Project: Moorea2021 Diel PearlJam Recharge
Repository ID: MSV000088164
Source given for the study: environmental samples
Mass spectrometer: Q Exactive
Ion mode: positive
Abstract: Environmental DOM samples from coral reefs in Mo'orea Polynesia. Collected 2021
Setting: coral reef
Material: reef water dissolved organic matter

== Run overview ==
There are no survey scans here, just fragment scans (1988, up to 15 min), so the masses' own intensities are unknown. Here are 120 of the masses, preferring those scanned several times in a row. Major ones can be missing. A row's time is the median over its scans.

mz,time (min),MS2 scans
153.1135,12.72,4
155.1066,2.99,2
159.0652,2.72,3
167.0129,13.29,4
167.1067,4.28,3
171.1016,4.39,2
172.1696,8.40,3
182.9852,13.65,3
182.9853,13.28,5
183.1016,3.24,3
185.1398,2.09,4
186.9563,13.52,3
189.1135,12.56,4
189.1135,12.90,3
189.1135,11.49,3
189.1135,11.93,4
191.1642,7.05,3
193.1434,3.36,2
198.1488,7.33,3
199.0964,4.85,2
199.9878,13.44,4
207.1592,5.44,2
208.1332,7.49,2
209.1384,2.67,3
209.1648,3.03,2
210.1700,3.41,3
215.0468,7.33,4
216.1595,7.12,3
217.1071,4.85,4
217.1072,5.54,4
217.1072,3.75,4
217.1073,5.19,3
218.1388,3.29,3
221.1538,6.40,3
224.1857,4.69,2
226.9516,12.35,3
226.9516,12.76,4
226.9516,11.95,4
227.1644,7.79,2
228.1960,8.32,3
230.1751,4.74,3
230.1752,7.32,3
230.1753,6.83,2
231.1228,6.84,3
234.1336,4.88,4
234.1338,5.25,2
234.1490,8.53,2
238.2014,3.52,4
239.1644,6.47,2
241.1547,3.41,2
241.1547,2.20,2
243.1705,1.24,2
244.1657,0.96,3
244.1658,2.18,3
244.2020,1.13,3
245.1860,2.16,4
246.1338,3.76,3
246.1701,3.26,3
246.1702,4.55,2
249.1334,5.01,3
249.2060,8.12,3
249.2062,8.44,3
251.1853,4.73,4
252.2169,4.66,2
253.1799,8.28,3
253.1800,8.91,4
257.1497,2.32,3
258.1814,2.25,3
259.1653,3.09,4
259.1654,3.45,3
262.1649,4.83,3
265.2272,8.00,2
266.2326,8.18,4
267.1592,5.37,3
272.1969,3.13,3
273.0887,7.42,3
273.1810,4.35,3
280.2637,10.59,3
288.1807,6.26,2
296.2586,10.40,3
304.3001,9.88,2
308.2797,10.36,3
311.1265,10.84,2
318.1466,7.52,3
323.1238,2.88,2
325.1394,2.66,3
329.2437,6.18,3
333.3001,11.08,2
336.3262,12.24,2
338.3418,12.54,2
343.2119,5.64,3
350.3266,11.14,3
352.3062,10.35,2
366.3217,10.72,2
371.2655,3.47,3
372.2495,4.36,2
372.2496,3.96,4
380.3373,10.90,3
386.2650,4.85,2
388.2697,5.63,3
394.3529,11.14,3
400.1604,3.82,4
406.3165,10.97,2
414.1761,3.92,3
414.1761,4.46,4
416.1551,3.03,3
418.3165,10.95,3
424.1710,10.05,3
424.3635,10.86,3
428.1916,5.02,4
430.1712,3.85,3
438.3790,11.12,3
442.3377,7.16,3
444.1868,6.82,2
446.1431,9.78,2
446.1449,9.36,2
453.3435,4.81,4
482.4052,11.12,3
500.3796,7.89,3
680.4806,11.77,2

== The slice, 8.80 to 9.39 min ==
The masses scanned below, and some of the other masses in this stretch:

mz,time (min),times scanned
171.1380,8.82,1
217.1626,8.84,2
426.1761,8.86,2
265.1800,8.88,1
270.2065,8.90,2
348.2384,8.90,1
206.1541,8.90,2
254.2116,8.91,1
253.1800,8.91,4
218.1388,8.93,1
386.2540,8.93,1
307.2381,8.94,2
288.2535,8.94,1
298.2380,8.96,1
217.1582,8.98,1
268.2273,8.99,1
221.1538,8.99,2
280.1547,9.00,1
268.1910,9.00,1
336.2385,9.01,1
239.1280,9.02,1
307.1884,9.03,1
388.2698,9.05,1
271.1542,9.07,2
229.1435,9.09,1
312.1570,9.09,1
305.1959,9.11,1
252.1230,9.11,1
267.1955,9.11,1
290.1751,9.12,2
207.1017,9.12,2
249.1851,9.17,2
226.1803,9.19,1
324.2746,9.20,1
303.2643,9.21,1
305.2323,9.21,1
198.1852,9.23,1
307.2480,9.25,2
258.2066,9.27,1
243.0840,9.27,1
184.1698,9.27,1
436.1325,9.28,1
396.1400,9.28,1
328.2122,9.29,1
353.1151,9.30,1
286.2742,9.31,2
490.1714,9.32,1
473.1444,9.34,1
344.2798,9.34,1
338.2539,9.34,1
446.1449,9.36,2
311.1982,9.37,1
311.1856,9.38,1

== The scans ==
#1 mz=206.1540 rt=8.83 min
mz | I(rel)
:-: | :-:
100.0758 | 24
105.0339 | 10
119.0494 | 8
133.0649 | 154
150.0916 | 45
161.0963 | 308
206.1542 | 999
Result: C13H20NO+; most likely C13H19NO as [M+H]+. No structure assigned.
Peak formulas, by exact mass:
  206.1542 C13H20NO+ (precursor)
  161.0963 C11H13O+ (C2H7N lost)
  150.0916 C9H12NO+ (C4H8 lost)
  133.0649 C9H9O+ (C4H11N lost)
  100.0758 C5H10NO+

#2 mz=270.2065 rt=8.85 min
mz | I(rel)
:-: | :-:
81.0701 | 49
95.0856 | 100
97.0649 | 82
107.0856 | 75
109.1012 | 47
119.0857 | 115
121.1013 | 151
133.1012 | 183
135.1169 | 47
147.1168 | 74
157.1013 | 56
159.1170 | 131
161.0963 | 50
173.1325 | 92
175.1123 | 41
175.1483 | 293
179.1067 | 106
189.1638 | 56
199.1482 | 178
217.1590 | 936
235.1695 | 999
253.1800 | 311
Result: C15H28NO3+; most likely C15H24O3 as [M+NH4]+. No structure assigned.
Peak formulas, by exact mass:
  253.1800 C15H25O3+ (NH3 lost)
  235.1695 C15H23O2+ (H2O + NH3 lost)
  217.1590 C15H21O+ (2 H2O + NH3 lost)
  199.1482 C15H19+
  189.1638 C14H21+
  175.1483 C13H19+
  175.1123 C12H15O+
  173.1325 C13H17+
  159.1170 C12H15+
  157.1013 C12H13+
  147.1168 C11H15+
  135.1169 C10H15+
  133.1012 C10H13+
  121.1013 C9H13+
  119.0857 C9H11+
  109.1012 C8H13+
  107.0856 C8H11+
  97.0649 C6H9O+
  95.0856 C7H11+
  81.0701 C6H9+

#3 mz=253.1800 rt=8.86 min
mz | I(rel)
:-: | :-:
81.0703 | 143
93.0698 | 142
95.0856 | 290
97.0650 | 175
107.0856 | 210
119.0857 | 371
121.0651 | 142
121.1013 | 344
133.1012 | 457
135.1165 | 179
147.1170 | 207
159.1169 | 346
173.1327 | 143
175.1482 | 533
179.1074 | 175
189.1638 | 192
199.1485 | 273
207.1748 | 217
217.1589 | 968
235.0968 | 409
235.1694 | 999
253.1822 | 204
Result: Comes out with scan 2, and together they fit one molecule, C15H24O3, as [M+NH4]+ there and [M+H]+ here. So this ion is probably C15H25O3+.
Peak formulas, by exact mass:
  253.1822 C15H25O3+ (precursor)
  235.1694 C15H23O2+ (H2O lost)
  217.1589 C15H21O+ (2 H2O lost)
  207.1748 C14H23O+ (CH2O2 lost)
  199.1485 C15H19+ (3 H2O lost)
  189.1638 C14H21+ (CH2O2 + H2O lost)
  179.1074 C11H15O2+ (C4H10O lost)
  175.1482 C13H19+ (C2H6O3 lost)
  173.1327 C13H17+
  159.1169 C12H15+
  147.1170 C11H15+
  135.1165 C10H15+
  133.1012 C10H13+
  121.1013 C9H13+
  121.0651 C8H9O+
  119.0857 C9H11+
  107.0856 C8H11+
  97.0650 C6H9O+
  95.0856 C7H11+
  93.0698 C7H9+
  81.0703 C6H9+

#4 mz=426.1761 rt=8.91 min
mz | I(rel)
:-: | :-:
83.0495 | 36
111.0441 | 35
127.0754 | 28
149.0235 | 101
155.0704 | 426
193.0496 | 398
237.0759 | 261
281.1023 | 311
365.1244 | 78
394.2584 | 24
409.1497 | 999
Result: C20H28NO9+; most likely C20H24O9 as [M+NH4]+. No structure assigned. Class: Carboxylic acids and derivatives.
Peak formulas, by exact mass:
  409.1497 C20H25O9+ (NH3 lost)
  365.1244 C18H21O8+ (C2H7NO lost)
  281.1023 C14H17O6+
  237.0759 C12H13O5+
  193.0496 C10H9O4+
  155.0704 C8H11O3+
  149.0235 C8H5O3+
Ranked candidates for C20H24O9 [M+NH4]+:
  O=C1CCCCC(=O)OCCOC(=O)c2cccc(c2)C(=O)OCCOCCO1 0.10
  O=C1CCCCC(=O)OCCOC(=O)c2ccccc2C(=O)OCCOCCO1 0.05
  something else 0.85

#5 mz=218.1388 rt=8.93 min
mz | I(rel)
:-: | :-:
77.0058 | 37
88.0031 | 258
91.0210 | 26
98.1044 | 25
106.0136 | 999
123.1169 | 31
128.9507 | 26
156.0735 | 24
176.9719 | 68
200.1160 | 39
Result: Ion formula C10H20NO4+; adduct and structure open.
Peak formulas, by exact mass:
  106.0136 C2H4NO4+
  88.0031 C2H2NO3+

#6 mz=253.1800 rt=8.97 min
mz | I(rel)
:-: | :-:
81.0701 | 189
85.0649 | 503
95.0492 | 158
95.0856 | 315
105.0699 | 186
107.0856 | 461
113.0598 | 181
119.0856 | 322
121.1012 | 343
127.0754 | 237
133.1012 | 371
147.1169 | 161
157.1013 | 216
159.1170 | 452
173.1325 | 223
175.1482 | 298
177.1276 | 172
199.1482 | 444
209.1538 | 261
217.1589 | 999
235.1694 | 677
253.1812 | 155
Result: Elutes with scan 2, and together they fit one molecule, C15H24O3, as [M+NH4]+ there and [M+H]+ here. That would make the ion C15H25O3+.
Peak formulas, by exact mass:
  253.1812 C15H25O3+ (precursor)
  235.1694 C15H23O2+ (H2O lost)
  217.1589 C15H21O+ (2 H2O lost)
  209.1538 C13H21O2+ (C2H4O lost)
  199.1482 C15H19+ (3 H2O lost)
  177.1276 C12H17O+ (C3H8O2 lost)
  175.1482 C13H19+ (C2H6O3 lost)
  173.1325 C13H17+
  159.1170 C12H15+
  157.1013 C12H13+
  147.1169 C11H15+
  133.1012 C10H13+
  127.0754 C7H11O2+
  121.1012 C9H13+
  119.0856 C9H11+
  113.0598 C6H9O2+
  107.0856 C8H11+
  105.0699 C8H9+
  95.0856 C7H11+
  95.0492 C6H7O+
  85.0649 C5H9O+
  81.0701 C6H9+

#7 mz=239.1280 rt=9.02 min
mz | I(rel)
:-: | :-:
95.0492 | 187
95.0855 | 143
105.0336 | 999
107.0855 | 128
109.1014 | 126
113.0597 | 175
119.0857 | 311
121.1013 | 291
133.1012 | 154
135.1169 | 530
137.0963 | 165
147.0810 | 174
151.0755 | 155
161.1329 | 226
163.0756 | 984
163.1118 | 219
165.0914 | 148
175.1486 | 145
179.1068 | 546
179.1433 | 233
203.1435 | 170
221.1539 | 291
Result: C13H19O4+; most likely C13H18O4 as [M+H]+. No structure assigned.
Peak formulas, by exact mass:
  179.1068 C11H15O2+ (C2H4O2 lost)
  165.0914 C10H13O2+ (C3H6O2 lost)
  163.1118 C11H15O+ (C2H4O3 lost)
  163.0756 C10H11O2+ (C3H8O2 lost)
  161.1329 C12H17+ (CH2O4 lost)
  151.0755 C9H11O2+ (C4H8O2 lost)
  147.0810 C10H11O+ (C3H8O3 lost)
  137.0963 C9H13O+
  135.1169 C10H15+
  133.1012 C10H13+
  121.1013 C9H13+
  119.0857 C9H11+
  113.0597 C6H9O2+
  109.1014 C8H13+
  107.0855 C8H11+
  105.0336 C7H5O+
  95.0855 C7H11+
  95.0492 C6H7O+

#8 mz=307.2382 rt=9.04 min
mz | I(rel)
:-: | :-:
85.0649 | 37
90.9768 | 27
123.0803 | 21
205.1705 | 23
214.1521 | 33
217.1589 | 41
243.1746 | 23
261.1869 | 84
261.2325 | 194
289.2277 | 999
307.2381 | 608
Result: Ion formula C18H31N2O2+; adduct and structure open.
Peak formulas, by exact mass:
  307.2381 C18H31N2O2+ (precursor)
  289.2277 C18H29N2O+ (H2O lost)
  261.2325 C17H29N2+ (CH2O2 lost)
  217.1589 C15H21O+ (C3H10N2O lost)

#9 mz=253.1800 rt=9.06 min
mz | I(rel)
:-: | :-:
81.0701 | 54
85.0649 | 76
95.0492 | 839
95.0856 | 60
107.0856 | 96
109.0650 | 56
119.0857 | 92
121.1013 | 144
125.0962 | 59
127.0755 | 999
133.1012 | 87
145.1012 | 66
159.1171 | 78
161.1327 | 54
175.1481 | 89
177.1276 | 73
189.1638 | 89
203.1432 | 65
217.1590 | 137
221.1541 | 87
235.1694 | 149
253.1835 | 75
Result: This mass peaks at the same time as that of scan 2, and together they fit one molecule, C15H24O3, as [M+NH4]+ there and [M+H]+ here. The ion is then C15H25O3+.
Peak formulas, by exact mass:
  235.1694 C15H23O2+ (H2O lost)
  221.1541 C14H21O2+ (CH4O lost)
  217.1590 C15H21O+ (2 H2O lost)
  203.1432 C14H19O+
  189.1638 C14H21+ (CH2O2 + H2O lost)
  177.1276 C12H17O+ (C3H8O2 lost)
  175.1481 C13H19+ (C2H6O3 lost)
  161.1327 C12H17+ (C3H8O3 lost)
  159.1171 C12H15+
  133.1012 C10H13+
  127.0755 C7H11O2+
  125.0962 C8H13O+
  121.1013 C9H13+
  119.0857 C9H11+
  109.0650 C7H9O+
  107.0856 C8H11+
  95.0856 C7H11+
  95.0492 C6H7O+
  85.0649 C5H9O+
  81.0701 C6H9+

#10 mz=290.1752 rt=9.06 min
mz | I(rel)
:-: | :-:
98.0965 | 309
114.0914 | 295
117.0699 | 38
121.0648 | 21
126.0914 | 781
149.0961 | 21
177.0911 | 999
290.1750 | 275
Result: Ion formula C17H24NO3+; adduct and structure open.
Peak formulas, by exact mass:
  290.1750 C17H24NO3+ (precursor)
  177.0911 C11H13O2+
  126.0914 C7H12NO+
  114.0914 C6H12NO+
  98.0965 C6H12N+

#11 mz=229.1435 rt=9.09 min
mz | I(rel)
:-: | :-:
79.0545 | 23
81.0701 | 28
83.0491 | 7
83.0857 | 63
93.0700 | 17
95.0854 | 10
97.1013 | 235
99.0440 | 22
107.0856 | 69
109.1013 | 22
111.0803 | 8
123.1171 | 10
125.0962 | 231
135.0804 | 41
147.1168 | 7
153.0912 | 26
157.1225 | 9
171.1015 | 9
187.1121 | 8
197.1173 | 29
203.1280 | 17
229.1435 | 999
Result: Ion formula C12H21O4+; adduct and structure open.
Peak formulas, by exact mass:
  229.1435 C12H21O4+ (precursor)
  203.1280 C10H19O4+ (C2H2 lost)
  197.1173 C11H17O3+ (CH4O lost)
  153.0912 C9H13O2+ (C3H8O2 lost)
  135.0804 C9H11O+
  125.0962 C8H13O+
  123.1171 C9H15+
  109.1013 C8H13+
  107.0856 C8H11+
  99.0440 C5H7O2+
  97.1013 C7H13+
  95.0854 C7H11+
  93.0700 C7H9+
  83.0857 C6H11+
  81.0701 C6H9+
  79.0545 C6H7+

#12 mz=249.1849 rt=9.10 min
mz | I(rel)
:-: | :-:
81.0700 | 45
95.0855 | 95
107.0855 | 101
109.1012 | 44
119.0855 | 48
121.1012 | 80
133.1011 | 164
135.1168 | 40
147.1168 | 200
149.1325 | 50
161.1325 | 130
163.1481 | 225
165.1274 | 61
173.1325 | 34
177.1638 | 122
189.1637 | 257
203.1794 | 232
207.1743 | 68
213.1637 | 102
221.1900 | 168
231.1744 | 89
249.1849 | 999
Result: Ion formula C16H25O2+; adduct and structure open.
Peak formulas, by exact mass:
  249.1849 C16H25O2+ (precursor)
  231.1744 C16H23O+ (H2O lost)
  221.1900 C15H25O+ (CO lost)
  213.1637 C16H21+ (2 H2O lost)
  207.1743 C14H23O+ (C2H2O lost)
  203.1794 C15H23+ (CH2O2 lost)
  189.1637 C14H21+ (C2H4O2 lost)
  177.1638 C13H21+ (C3H4O2 lost)
  173.1325 C13H17+ (C3H8O2 lost)
  165.1274 C11H17O+ (C5H8O lost)
  163.1481 C12H19+ (C4H6O2 lost)
  161.1325 C12H17+ (C4H8O2 lost)
  149.1325 C11H17+
  147.1168 C11H15+
  135.1168 C10H15+
  133.1011 C10H13+
  121.1012 C9H13+
  119.0855 C9H11+
  109.1012 C8H13+
  107.0855 C8H11+
  95.0855 C7H11+
  81.0700 C6H9+

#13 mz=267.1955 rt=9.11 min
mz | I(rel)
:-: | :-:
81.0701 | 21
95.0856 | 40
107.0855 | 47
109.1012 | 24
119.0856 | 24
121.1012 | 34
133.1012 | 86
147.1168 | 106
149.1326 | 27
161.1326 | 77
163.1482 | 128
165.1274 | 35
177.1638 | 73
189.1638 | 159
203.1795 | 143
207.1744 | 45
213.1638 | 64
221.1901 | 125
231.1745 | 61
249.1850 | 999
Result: C16H27O3+; most likely C16H26O3 as [M+H]+. No structure assigned.
Peak formulas, by exact mass:
  249.1850 C16H25O2+ (H2O lost)
  231.1745 C16H23O+ (2 H2O lost)
  221.1901 C15H25O+ (CH2O2 lost)
  213.1638 C16H21+ (3 H2O lost)
  207.1744 C14H23O+ (C2H4O2 lost)
  203.1795 C15H23+ (CH2O2 + H2O lost)
  189.1638 C14H21+ (C2H6O3 lost)
  177.1638 C13H21+ (C3H6O3 lost)
  163.1482 C12H19+
  161.1326 C12H17+
  147.1168 C11H15+
  133.1012 C10H13+
  107.0855 C8H11+
  95.0856 C7H11+

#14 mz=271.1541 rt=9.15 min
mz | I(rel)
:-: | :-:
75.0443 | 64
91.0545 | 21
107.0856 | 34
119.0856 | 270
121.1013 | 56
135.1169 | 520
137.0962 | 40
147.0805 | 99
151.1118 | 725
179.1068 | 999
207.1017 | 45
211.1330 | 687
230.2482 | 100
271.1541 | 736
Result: Ion formula C14H23O5+; adduct and structure open.
Peak formulas, by exact mass:
  271.1541 C14H23O5+ (precursor)
  211.1330 C12H19O3+ (C2H4O2 lost)
  207.1017 C12H15O3+
  179.1068 C11H15O2+ (C3H8O3 lost)
  151.1118 C10H15O+
  147.0805 C10H11O+
  135.1169 C10H15+
  121.1013 C9H13+
  119.0856 C9H11+
  75.0443 C3H7O2+

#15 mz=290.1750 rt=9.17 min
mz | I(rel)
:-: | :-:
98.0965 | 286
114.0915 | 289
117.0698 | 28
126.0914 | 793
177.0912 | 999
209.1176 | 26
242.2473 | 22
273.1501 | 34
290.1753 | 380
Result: Ion formula C17H24NO3+; adduct and structure open.
Peak formulas, by exact mass:
  290.1753 C17H24NO3+ (precursor)
  177.0912 C11H13O2+
  126.0914 C7H12NO+
  114.0915 C6H12NO+
  98.0965 C6H12N+

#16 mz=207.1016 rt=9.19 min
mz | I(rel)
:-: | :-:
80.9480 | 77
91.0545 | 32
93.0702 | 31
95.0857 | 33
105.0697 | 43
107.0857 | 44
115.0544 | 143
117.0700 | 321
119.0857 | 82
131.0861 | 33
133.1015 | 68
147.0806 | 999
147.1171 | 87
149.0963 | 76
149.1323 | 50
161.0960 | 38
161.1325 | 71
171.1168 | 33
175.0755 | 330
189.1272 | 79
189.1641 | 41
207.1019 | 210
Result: Ion formula C12H15O3+; adduct and structure open.
Peak formulas, by exact mass:
  207.1019 C12H15O3+ (precursor)
  175.0755 C11H11O2+ (CH4O lost)
  149.0963 C10H13O+ (C2H2O2 lost)
  147.0806 C10H11O+ (C2H4O2 lost)
  133.1015 C10H13+ (C2H2O3 lost)
  119.0857 C9H11+ (C3H4O3 lost)
  117.0700 C9H9+ (C3H6O3 lost)
  115.0544 C9H7+ (C3H8O3 lost)
  107.0857 C8H11+
  105.0697 C8H9+

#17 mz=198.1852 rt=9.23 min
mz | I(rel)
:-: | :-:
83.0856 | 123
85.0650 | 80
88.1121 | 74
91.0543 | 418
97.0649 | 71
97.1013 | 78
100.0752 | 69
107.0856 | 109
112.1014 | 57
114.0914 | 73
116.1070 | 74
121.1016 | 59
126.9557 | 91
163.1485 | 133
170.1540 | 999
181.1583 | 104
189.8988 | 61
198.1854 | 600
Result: Ion formula C12H24NO+; adduct and structure open.
Peak formulas, by exact mass:
  198.1854 C12H24NO+ (precursor)
  181.1583 C12H21O+ (NH3 lost)
  170.1540 C10H20NO+ (C2H4 lost)
  163.1485 C12H19+ (H2O + NH3 lost)
  121.1016 C9H13+
  116.1070 C6H14NO+ (C6H10 lost)
  114.0914 C6H12NO+ (C6H12 lost)
  107.0856 C8H11+
  100.0752 C5H10NO+ (C7H14 lost)
  97.1013 C7H13+
  97.0649 C6H9O+
  91.0543 C7H7+
  88.1121 C5H14N+
  85.0650 C5H9O+
  83.0856 C6H11+

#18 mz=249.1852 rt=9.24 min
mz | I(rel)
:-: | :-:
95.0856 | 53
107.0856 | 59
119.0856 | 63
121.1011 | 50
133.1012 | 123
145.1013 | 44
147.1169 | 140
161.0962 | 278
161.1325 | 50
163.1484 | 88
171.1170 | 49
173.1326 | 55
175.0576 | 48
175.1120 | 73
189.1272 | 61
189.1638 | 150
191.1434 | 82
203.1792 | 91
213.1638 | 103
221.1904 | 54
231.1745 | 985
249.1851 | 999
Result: C16H25O2+; most likely C16H24O2 as [M+H]+. No structure assigned.
Peak formulas, by exact mass:
  249.1851 C16H25O2+ (precursor)
  231.1745 C16H23O+ (H2O lost)
  221.1904 C15H25O+ (CO lost)
  213.1638 C16H21+ (2 H2O lost)
  203.1792 C15H23+ (CH2O2 lost)
  191.1434 C13H19O+ (C3H6O lost)
  189.1638 C14H21+ (C2H4O2 lost)
  189.1272 C13H17O+ (C3H8O lost)
  175.1120 C12H15O+ (C4H10O lost)
  173.1326 C13H17+ (C3H8O2 lost)
  171.1170 C13H15+
  163.1484 C12H19+ (C4H6O2 lost)
  161.1325 C12H17+ (C4H8O2 lost)
  161.0962 C11H13O+ (C5H12O lost)
  147.1169 C11H15+
  145.1013 C11H13+
  133.1012 C10H13+
  121.1011 C9H13+
  119.0856 C9H11+
  107.0856 C8H11+
  95.0856 C7H11+

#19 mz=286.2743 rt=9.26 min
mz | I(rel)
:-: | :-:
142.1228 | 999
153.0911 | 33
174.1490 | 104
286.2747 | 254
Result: Ion formula C17H36NO2+; adduct and structure open.
Peak formulas, by exact mass:
  286.2747 C17H36NO2+ (precursor)
  174.1490 C9H20NO2+
  142.1228 C8H16NO+

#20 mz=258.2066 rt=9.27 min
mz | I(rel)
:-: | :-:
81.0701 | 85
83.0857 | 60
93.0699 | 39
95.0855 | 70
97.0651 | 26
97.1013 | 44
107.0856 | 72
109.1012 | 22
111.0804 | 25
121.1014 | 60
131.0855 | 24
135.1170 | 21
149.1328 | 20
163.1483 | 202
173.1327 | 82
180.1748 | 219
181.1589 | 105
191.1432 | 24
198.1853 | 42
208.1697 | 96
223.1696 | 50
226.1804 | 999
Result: Ion formula C14H28NO3+; adduct and structure open. Class: Fatty Acyls.
Peak formulas, by exact mass:
  226.1804 C13H24NO2+ (CH4O lost)
  223.1696 C14H23O2+ (H2O + NH3 lost)
  208.1697 C13H22NO+
  198.1853 C12H24NO+ (C2H4O2 lost)
  181.1589 C12H21O+ (C2H7NO2 lost)
  180.1748 C12H22N+ (C2H6O3 lost)
  173.1327 C13H17+
  163.1483 C12H19+
  121.1014 C9H13+
  107.0856 C8H11+
  97.1013 C7H13+
  95.0855 C7H11+
  83.0857 C6H11+
  81.0701 C6H9+

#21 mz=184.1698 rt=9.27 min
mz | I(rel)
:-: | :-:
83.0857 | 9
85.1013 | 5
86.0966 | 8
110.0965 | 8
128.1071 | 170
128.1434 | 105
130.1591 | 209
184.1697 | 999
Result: C11H22NO+; most likely C11H21NO as [M+H]+. No structure assigned.
Peak formulas, by exact mass:
  184.1697 C11H22NO+ (precursor)
  130.1591 C8H20N+ (C3H2O lost)
  128.1434 C8H18N+ (C3H4O lost)
  128.1071 C7H14NO+ (C4H8 lost)
  83.0857 C6H11+
Ranked candidates for C11H21NO [M+H]+:
  N,N-dibutylprop-2-enamide, C=CC(=O)N(CCCC)CCCC 0.14
  something else 0.86

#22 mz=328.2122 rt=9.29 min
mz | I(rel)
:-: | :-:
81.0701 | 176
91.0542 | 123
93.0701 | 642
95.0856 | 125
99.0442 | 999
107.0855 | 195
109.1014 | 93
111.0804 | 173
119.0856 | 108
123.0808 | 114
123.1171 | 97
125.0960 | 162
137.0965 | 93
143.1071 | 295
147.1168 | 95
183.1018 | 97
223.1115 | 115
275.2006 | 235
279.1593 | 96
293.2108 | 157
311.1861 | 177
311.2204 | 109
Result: Ion formula C17H30NO5+; adduct and structure open.
Peak formulas, by exact mass:
  311.1861 C17H27O5+ (NH3 lost)
  279.1593 C16H23O4+
  183.1018 C10H15O3+
  147.1168 C11H15+
  143.1071 C8H15O2+
  137.0965 C9H13O+
  125.0960 C8H13O+
  123.1171 C9H15+
  123.0808 C8H11O+
  119.0856 C9H11+
  111.0804 C7H11O+
  109.1014 C8H13+
  107.0855 C8H11+
  99.0442 C5H7O2+
  95.0856 C7H11+
  93.0701 C7H9+
  91.0542 C7H7+
  81.0701 C6H9+

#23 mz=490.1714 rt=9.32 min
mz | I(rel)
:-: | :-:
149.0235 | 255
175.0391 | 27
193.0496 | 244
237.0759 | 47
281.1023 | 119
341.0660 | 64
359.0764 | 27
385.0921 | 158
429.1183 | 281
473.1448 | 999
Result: C24H28NO10+; most likely C24H24O10 as [M+NH4]+. No structure assigned. Class: Carboxylic acids and derivatives.
Peak formulas, by exact mass:
  473.1448 C24H25O10+ (NH3 lost)
  429.1183 C22H21O9+ (C2H7NO lost)
  385.0921 C20H17O8+
  341.0660 C18H13O7+
  281.1023 C14H17O6+
  237.0759 C12H13O5+
  193.0496 C10H9O4+
  149.0235 C8H5O3+
Ranked candidates for C24H24O10 [M+NH4]+:
  O=C1OCCOCCOC(=O)c2ccc(cc2)C(=O)OCCOCCOC(=O)c2ccc1cc2 0.22
  O=C1OCCOCCOC(=O)c2cccc(c2)C(=O)OCCOCCOC(=O)c2cccc1c2 0.13
  O=C1OCCOCCOC(=O)c2ccccc2C(=O)OCCOCCOC(=O)c2ccccc21 0.05
  something else 0.60

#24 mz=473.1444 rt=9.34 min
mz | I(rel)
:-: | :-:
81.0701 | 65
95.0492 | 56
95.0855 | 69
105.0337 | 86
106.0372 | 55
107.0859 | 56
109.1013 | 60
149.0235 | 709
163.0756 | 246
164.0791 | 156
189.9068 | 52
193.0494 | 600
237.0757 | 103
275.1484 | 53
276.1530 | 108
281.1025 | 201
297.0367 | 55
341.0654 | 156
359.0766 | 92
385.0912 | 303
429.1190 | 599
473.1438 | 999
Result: Comes out with scan 23, and the two masses fit one molecule, C24H24O10, as [M+NH4]+ there and [M+H]+ here. [M+H]+ of C24H24O10; a weak lead is O=C1OCCOCCOC(=O)c2ccc(cc2)C(=O)OCCOCCOC(=O)c2ccc1cc2 or something close to it. Class: Carboxylic acids and derivatives.
Peak formulas, by exact mass:
  473.1438 C24H25O10+ (precursor)
  429.1190 C22H21O9+ (C2H4O lost)
  385.0912 C20H17O8+ (C4H8O2 lost)
  359.0766 C18H15O8+
  341.0654 C18H13O7+
  281.1025 C14H17O6+
  237.0757 C12H13O5+
  193.0494 C10H9O4+
  163.0756 C10H11O2+
  149.0235 C8H5O3+
  109.1013 C8H13+
  107.0859 C8H11+
  105.0337 C7H5O+
  95.0855 C7H11+
  95.0492 C6H7O+
  81.0701 C6H9+
Ranked candidates for C24H24O10 [M+H]+:
  O=C1OCCOCCOC(=O)c2ccc(cc2)C(=O)OCCOCCOC(=O)c2ccc1cc2 0.26
  O=C1OCCOCCOC(=O)c2ccccc2C(=O)OCCOCCOC(=O)c2ccccc21 0.06
  something else 0.68

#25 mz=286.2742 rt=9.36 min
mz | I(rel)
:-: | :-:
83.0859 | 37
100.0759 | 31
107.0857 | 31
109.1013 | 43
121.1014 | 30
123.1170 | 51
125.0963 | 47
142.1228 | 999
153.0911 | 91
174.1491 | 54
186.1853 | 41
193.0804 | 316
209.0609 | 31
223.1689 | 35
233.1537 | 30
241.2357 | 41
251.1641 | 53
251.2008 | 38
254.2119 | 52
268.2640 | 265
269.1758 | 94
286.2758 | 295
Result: Ion formula C17H36NO2+; adduct and structure open.
Peak formulas, by exact mass:
  286.2758 C17H36NO2+ (precursor)
  268.2640 C17H34NO+ (H2O lost)
  186.1853 C11H24NO+
  174.1491 C9H20NO2+
  142.1228 C8H16NO+
  125.0963 C8H13O+
  123.1170 C9H15+
  109.1013 C8H13+

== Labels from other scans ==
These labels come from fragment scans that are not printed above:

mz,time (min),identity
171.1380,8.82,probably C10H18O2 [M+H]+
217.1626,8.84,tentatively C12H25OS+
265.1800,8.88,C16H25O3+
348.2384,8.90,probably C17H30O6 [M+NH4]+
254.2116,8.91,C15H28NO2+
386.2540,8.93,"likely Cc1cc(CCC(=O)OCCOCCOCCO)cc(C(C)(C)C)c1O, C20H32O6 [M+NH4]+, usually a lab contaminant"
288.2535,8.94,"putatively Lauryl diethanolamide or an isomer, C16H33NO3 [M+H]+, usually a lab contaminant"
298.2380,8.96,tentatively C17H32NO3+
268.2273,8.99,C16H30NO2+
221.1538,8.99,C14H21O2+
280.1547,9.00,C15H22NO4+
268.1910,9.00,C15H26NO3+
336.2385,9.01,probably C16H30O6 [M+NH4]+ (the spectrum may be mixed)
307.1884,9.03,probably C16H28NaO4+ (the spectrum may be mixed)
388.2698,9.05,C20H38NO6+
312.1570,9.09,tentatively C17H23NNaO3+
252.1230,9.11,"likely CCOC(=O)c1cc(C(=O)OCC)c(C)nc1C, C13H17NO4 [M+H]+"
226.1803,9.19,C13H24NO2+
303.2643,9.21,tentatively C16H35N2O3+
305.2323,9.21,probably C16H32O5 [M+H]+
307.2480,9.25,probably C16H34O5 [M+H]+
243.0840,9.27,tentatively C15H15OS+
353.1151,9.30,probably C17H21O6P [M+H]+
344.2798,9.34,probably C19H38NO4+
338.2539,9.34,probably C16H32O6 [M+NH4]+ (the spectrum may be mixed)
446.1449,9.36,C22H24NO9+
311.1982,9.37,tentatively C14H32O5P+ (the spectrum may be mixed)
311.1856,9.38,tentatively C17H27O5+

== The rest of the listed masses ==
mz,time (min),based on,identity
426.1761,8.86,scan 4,probably C20H24O9 [M+NH4]+
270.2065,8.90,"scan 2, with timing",probably [M+NH4]+ of the molecule that gives 253.1800 (C15H24O3)
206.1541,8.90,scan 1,probably C13H19NO [M+H]+
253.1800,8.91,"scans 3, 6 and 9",probably C15H24O3 [M+H]+
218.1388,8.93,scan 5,C10H20NO4+
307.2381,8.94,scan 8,C18H31N2O2+
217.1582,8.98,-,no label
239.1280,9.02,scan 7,probably C13H18O4 [M+H]+
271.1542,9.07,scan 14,C14H23O5+
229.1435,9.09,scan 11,C12H21O4+
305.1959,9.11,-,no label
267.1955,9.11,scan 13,probably C16H26O3 [M+H]+
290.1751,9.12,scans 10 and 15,C17H24NO3+
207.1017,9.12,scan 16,C12H15O3+
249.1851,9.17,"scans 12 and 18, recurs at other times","probably C16H24O2 [M+H]+ (perhaps background, or a peak's tail)"
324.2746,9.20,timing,probably [M+NH4]+ of the molecule that gives 307.2480 (C16H34O5)
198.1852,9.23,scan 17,C12H24NO+
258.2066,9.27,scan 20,C14H28NO3+
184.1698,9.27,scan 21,probably C11H21NO [M+H]+
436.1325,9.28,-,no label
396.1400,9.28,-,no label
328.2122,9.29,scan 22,C17H30NO5+
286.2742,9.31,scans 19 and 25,C17H36NO2+
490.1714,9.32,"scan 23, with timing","probably [M+NH4]+ of the molecule that gives 473.1444 (C24H24O10), usually a lab contaminant"
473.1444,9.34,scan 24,"tentatively O=C1OCCOCCOC(=O)c2ccc(cc2)C(=O)OCCOCCOC(=O)c2ccc1cc2 or an isomer, C24H24O10 [M+H]+, usually a lab contaminant"

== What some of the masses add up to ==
- At 8.91 min, 2 masses probably come from one molecule, C15H24O3: 253.1800 [M+H]+ and 270.2065 [M+NH4]+.
- At 9.25 min, 2 masses probably come from one molecule, C16H34O5: 307.2480 [M+H]+ and 324.2746 [M+NH4]+.
- At 9.34 min, 2 masses probably come from one molecule, tentatively O=C1OCCOCCOC(=O)c2ccc(cc2)C(=O)OCCOCCOC(=O)c2ccc1cc2 or an isomer (C24H24O10), usually a lab contaminant: 473.1444 [M+H]+ and 490.1714 [M+NH4]+.